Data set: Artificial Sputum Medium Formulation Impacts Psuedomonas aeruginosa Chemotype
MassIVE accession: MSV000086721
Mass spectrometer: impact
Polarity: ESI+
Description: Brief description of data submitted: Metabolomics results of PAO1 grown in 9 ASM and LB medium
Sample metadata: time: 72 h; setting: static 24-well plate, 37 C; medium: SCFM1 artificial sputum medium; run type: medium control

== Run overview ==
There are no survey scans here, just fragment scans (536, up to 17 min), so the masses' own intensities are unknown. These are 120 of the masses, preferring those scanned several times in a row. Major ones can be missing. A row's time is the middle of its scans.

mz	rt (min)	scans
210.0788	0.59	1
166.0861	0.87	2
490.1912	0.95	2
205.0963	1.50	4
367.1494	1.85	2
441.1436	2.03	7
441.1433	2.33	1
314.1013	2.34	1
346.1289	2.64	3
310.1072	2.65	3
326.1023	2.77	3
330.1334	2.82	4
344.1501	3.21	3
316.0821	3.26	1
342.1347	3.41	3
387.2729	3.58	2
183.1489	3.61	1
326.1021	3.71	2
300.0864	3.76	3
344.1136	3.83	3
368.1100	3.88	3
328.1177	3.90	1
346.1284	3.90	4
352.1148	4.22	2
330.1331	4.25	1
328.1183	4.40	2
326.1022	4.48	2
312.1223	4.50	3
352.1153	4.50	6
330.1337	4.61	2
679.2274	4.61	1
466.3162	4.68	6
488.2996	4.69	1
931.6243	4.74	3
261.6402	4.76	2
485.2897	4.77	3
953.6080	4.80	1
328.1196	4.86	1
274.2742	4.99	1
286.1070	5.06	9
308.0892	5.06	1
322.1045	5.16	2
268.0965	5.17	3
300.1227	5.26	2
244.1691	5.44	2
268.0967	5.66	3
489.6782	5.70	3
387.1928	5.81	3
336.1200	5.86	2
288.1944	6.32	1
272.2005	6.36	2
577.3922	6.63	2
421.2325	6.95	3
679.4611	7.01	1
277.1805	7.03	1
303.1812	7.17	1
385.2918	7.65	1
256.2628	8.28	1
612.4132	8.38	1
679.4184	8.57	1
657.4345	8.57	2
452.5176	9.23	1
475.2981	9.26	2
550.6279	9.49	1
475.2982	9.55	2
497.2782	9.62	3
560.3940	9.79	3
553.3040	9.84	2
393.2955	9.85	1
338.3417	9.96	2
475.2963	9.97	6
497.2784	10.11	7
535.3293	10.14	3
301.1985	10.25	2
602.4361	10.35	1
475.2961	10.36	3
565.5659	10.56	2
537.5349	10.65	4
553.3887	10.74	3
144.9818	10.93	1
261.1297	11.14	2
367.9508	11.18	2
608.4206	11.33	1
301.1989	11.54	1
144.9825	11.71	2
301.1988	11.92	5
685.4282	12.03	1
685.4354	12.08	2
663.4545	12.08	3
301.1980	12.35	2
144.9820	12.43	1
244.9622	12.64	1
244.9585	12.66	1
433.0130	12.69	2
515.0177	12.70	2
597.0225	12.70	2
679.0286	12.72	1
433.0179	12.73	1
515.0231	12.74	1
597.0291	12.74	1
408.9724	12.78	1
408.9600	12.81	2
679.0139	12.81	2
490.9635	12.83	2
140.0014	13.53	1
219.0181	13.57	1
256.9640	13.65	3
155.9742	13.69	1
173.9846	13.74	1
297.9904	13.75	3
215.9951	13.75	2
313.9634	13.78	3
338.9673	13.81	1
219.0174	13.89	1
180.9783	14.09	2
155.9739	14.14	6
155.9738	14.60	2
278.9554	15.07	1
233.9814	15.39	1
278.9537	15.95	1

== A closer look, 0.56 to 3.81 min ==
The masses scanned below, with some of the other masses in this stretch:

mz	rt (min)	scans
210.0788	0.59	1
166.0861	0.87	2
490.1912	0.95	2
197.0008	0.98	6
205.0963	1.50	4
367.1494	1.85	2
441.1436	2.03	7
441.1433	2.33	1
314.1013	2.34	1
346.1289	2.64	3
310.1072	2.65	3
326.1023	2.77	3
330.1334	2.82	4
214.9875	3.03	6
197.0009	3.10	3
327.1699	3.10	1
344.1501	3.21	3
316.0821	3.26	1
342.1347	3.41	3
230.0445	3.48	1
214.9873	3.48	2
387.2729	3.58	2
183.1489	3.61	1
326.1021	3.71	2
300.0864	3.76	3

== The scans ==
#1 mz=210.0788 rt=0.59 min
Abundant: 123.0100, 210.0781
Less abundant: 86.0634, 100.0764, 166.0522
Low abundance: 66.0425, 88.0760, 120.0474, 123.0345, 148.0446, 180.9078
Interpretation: Tentatively 3[N-Morpholino]propane sulfonic acid, O=S(=O)(O)CCCN1CCOCC1 (C7H15NO4S, [M+H]+). (p = 0.62). Likely class: Oxazinanes.
Chance of each structure for C7H15NO4S [M+H]+: 3[N-Morpholino]propane sulfonic acid, O=S(=O)(O)CCCN1CCOCC1: 62%; something else: 38%
Assigned peaks: 210.0781 = C7H16NO4S+ precursor; 166.0522 = C5H12NO3S+ (C2H4O lost); 123.0100 = C3H7O3S+ (C4H9NO lost); 120.0474 = C4H10NOS+ (C3H6O3 lost); 100.0764 = C5H10NO+ (C2H6O3S lost); 88.0760 = C4H10NO+ (C3H6O3S lost)

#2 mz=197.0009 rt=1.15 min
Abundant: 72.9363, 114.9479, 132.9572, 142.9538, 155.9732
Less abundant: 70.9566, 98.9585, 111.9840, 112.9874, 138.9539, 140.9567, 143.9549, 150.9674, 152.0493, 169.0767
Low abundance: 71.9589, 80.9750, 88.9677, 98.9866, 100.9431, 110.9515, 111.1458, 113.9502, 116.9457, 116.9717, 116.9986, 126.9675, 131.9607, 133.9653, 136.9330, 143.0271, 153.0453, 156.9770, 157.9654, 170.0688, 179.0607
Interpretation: Likely inorganic or metal-containing ion. (p = 0.80)

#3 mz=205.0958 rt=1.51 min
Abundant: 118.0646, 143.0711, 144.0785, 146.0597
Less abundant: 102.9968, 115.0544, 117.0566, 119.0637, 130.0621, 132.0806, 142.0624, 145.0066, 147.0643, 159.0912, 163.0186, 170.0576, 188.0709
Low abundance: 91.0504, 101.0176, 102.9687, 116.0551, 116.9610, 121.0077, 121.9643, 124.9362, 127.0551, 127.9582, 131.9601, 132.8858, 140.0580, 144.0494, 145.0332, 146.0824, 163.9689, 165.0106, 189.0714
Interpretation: Likely Tryptophan, NC(Cc1c[nH]c2ccccc12)C(=O)O (C11H12N2O2, [M+H]+). (p = 0.73). Likely class: Indoles and derivatives. This scan alone may not settle the call.
Chance of each structure for C11H12N2O2 [M+H]+: Tryptophan, NC(Cc1c[nH]c2ccccc12)C(=O)O: 73%; something else: 27%
Assigned peaks: 188.0709 = C11H10NO2+ (NH3 lost); 159.0912 = C10H11N2+ tryptophan immonium; 146.0597 = C9H8NO+ (C2H5NO lost); 132.0806 = C9H10N+ (*Cc1c[nH]c2ccccc12); 127.0551 = C10H7+ (CH6N2O2 lost); 118.0646 = C8H8N+ (*c1c[nH]c2ccccc12); 115.0544 = C9H7+ (C2H6N2O2 lost); 91.0504 = C2H7N2O2+ (C9H6 lost)

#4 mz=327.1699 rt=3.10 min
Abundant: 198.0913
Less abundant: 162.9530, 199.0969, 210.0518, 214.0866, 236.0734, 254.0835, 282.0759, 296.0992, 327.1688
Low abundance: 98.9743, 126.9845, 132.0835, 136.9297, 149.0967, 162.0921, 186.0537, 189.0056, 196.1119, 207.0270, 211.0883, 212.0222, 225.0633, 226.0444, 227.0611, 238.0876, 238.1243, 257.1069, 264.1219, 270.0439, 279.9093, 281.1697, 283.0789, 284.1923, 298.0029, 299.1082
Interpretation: Ion C19H23N2O3+, likely [M+H]+ of C19H22N2O3; structure open. (p = 0.85).
Assigned peaks: 327.1688 = C19H23N2O3+ precursor; 257.1069 = C18H13N2+; 238.0876 = C15H12NO2+ (C4H11NO lost); 214.0866 = C13H12NO2+ (C6H11NO lost); 198.0913 = C13H12NO+ (C6H11NO2 lost); 196.1119 = C14H14N+ (C5H9NO3 lost); 186.0537 = C11H8NO2+ (C8H15NO lost); 162.0921 = C10H12NO+ (C9H11NO2 lost); 149.0967 = C10H13O+ (C9H10N2O2 lost)

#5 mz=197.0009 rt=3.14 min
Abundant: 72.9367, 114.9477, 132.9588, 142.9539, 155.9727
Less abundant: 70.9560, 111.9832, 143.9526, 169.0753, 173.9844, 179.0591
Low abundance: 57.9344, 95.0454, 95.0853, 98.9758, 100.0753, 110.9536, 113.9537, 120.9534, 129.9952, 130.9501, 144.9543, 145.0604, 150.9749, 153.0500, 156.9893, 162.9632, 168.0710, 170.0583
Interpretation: Likely inorganic or metal-containing ion. (p = 0.80)

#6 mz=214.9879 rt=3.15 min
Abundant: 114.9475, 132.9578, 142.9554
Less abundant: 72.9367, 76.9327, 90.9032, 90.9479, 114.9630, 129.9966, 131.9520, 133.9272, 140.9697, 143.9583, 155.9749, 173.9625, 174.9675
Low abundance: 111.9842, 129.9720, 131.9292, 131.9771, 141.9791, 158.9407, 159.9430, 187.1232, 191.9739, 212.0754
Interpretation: Likely inorganic or metal-containing ion. (p = 0.80)

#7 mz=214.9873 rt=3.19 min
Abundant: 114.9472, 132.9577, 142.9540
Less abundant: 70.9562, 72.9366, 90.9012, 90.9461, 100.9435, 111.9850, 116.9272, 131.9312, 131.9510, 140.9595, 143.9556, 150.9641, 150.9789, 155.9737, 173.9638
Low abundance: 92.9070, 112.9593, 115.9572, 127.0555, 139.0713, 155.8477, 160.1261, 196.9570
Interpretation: Likely inorganic or metal-containing ion. (p = 0.80)

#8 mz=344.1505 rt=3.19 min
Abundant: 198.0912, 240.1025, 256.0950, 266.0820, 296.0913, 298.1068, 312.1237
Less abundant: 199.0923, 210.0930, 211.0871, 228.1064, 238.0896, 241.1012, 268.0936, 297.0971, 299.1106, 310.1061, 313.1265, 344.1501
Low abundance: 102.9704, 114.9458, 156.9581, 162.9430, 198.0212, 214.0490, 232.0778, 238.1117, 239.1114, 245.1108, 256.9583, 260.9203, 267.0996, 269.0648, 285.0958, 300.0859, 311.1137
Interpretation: Ion C19H22NO5+, likely [M+H]+ of C19H21NO5; structure open. (p = 0.75).
Assigned peaks: 344.1501 = C19H22NO5+ precursor; 312.1237 = C18H18NO4+ (CH4O lost); 310.1061 = C18H16NO4+; 300.0859 = C16H14NO5+ (C3H8 lost); 298.1068 = C17H16NO4+ (C2H6O lost); 296.0913 = C17H14NO4+; 267.0996 = C17H15O3+ (C2H7NO2 lost); 266.0820 = C16H12NO3+; 256.0950 = C15H14NO3+ (C4H8O2 lost); 240.1025 = C15H14NO2+ (C4H8O3 lost); 214.0490 = C12H8NO3+ (C7H14O2 lost); 198.0912 = C13H12NO+ (C6H10O4 lost)

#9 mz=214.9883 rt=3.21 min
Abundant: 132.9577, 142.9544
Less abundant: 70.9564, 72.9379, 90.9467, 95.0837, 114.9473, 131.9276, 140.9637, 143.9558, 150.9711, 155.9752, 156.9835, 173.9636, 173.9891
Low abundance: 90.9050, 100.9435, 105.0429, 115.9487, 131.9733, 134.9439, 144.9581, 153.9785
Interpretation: Likely inorganic or metal-containing ion. (p = 0.80)

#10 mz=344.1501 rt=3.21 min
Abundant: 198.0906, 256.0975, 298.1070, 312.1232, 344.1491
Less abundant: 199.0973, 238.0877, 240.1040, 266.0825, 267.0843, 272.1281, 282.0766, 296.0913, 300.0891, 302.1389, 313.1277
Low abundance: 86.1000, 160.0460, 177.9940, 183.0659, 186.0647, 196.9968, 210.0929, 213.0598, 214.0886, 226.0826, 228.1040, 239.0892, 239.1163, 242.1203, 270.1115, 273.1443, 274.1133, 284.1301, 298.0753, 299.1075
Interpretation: Ion C19H22NO5+, likely [M+H]+ of C19H21NO5; structure open. (p = 0.76).
Assigned peaks: 344.1491 = C19H22NO5+ precursor; 312.1232 = C18H18NO4+ (CH4O lost); 302.1389 = C17H20NO4+ (C2H2O lost); 298.1070 = C17H16NO4+ (C2H6O lost); 296.0913 = C17H14NO4+; 282.0766 = C16H12NO4+; 272.1281 = C16H18NO3+ (C3H4O2 lost); 270.1115 = C16H16NO3+ (C3H6O2 lost); 266.0825 = C16H12NO3+; 256.0975 = C15H14NO3+ (C4H8O2 lost); 238.0877 = C15H12NO2+ (C4H10O3 lost); 199.0973 = C10H15O4+ (C9H7NO lost); 198.0906 = C13H12NO+ (C6H10O4 lost); 183.0659 = C9H11O4+ (C10H11NO lost)

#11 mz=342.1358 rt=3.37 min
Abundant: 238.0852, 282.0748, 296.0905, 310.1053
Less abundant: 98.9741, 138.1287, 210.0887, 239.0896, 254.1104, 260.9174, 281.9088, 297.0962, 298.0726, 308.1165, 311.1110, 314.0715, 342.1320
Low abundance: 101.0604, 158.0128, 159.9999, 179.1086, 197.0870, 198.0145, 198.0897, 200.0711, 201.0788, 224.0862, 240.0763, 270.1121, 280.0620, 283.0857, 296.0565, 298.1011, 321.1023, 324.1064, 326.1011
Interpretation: Tentative composition C19H20NO5+. This scan alone may not settle the call. (p = 0.73).
Chance of each structure for C19H21NO6 [M+H-H2O]+: Oxodipine, CCOC(=O)C1=C(C)NC(C)=C(C(=O)OC)C1c1cccc2c1OCO2: 17%; something else: 83%
Assigned peaks: 342.1320 = C19H20NO5+ precursor; 326.1011 = C18H16NO5+ (CH4 lost); 310.1053 = C18H16NO4+ (CH4O lost); 298.0726 = C16H12NO5+ (C3H8 lost); 296.0905 = C17H14NO4+ (C2H6O lost); 282.0748 = C16H12NO4+ (C3H8O lost); 280.0620 = C16H10NO4+; 270.1121 = C16H16NO3+ (C3H4O2 lost); 238.0852 = C15H12NO2+ (C4H8O3 lost); 200.0711 = C12H10NO2+ (C7H10O3 lost); 198.0897 = C13H12NO+ (C6H8O4 lost); 101.0604 = C5H9O2+

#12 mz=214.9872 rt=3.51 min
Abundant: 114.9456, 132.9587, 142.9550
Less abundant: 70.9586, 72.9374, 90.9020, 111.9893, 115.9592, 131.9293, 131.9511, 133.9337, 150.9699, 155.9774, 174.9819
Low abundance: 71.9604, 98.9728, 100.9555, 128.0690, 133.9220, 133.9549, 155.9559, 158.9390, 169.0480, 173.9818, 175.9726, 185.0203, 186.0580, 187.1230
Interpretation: Likely inorganic or metal-containing ion. (p = 0.80)

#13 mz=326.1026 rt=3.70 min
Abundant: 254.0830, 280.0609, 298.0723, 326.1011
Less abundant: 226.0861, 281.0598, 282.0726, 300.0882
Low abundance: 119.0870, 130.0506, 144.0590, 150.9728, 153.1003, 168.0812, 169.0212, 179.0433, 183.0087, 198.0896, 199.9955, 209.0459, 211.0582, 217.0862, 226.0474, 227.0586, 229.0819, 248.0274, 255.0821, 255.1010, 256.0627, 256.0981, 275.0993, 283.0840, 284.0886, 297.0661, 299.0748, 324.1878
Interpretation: Tentative composition C18H16NO5+. (p = 0.72).
Assigned peaks: 326.1011 = C18H16NO5+ precursor; 300.0882 = C16H14NO5+ (C2H2 lost); 298.0723 = C16H12NO5+ (C2H4 lost); 280.0609 = C16H10NO4+ (C2H6O lost); 255.1010 = C16H15O3+ (C2HNO2 lost); 226.0861 = C14H12NO2+ (C4H4O3 lost); 217.0862 = C13H13O3+ (C5H3NO2 lost); 198.0896 = C13H12NO+ (C5H4O4 lost); 130.0506 = C5H8NO3+ (C13H8O2 lost)

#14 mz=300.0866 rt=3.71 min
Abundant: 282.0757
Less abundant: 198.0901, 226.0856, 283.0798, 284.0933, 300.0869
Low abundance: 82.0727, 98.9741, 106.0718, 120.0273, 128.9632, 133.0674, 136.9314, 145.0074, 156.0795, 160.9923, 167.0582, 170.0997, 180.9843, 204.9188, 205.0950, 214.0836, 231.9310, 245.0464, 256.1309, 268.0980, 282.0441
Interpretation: Ion C16H14NO5+, likely [M+H]+ of C16H13NO5; structure open. (p = 0.83).
Assigned peaks: 300.0869 = C16H14NO5+ precursor; 282.0757 = C16H12NO4+ (H2O lost); 226.0856 = C14H12NO2+ (C2H2O3 lost); 198.0901 = C13H12NO+ (C3H2O4 lost); 156.0795 = C11H10N+ (C5H4O5 lost)

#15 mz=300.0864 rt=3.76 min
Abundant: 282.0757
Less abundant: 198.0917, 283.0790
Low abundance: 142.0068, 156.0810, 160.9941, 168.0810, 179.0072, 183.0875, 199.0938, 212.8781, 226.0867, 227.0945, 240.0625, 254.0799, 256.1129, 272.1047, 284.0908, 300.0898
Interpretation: Ion C16H14NO5+, likely [M+H]+ of C16H13NO5; structure open. (p = 0.87).
Assigned peaks: 282.0757 = C16H12NO4+ (H2O lost); 198.0917 = C13H12NO+ (C3H2O4 lost)

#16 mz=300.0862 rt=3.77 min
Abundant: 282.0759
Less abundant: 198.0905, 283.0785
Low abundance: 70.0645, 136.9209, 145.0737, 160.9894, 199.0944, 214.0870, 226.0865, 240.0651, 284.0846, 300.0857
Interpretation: Ion C16H14NO5+, likely [M+H]+ of C16H13NO5; structure open. (p = 0.87).
Assigned peaks: 300.0857 = C16H14NO5+ precursor; 282.0759 = C16H12NO4+ (H2O lost); 226.0865 = C14H12NO2+ (C2H2O3 lost); 198.0905 = C13H12NO+ (C3H2O4 lost)

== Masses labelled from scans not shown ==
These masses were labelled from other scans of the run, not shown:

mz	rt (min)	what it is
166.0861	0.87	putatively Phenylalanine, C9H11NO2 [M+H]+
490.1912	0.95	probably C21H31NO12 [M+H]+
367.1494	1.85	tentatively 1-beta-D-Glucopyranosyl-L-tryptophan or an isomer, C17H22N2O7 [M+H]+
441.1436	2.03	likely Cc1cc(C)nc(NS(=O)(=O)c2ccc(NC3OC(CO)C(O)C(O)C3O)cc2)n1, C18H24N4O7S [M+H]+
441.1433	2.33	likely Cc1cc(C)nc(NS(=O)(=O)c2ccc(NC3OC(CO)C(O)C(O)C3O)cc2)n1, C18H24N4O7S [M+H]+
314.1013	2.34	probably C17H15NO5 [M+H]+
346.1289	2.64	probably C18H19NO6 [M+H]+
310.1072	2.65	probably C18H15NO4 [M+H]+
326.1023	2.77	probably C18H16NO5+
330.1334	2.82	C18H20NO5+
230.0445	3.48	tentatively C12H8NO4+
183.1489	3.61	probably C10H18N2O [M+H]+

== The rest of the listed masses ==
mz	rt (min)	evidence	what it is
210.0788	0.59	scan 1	tentatively 3[N-Morpholino]propane sulfonic acid, C7H15NO4S [M+H]+, usually a lab contaminant
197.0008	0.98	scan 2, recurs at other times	probably an inorganic or metal-containing ion (perhaps background, or a peak's tail)
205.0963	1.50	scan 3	likely Tryptophan, C11H12N2O2 [M+H]+
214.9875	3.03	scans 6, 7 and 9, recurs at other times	probably an inorganic or metal-containing ion (perhaps background, or a peak's tail)
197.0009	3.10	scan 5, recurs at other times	probably an inorganic or metal-containing ion (perhaps background, or a peak's tail)
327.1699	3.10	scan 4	probably C19H22N2O3 [M+H]+
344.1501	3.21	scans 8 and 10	probably C19H21NO5 [M+H]+
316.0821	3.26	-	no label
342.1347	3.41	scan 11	tentatively C19H20NO5+
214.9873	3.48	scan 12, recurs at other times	probably an inorganic or metal-containing ion (perhaps background, or a peak's tail)
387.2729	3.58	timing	probably [2M+Na]+ of the molecule that gives 183.1489 (C10H18N2O)
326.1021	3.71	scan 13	tentatively C18H16NO5+
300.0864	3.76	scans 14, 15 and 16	probably C16H13NO5 [M+H]+

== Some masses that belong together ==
- At 3.61 min, 2 masses probably come from one molecule, C10H18N2O: 183.1489 [M+H]+ and 387.2729 [2M+Na]+.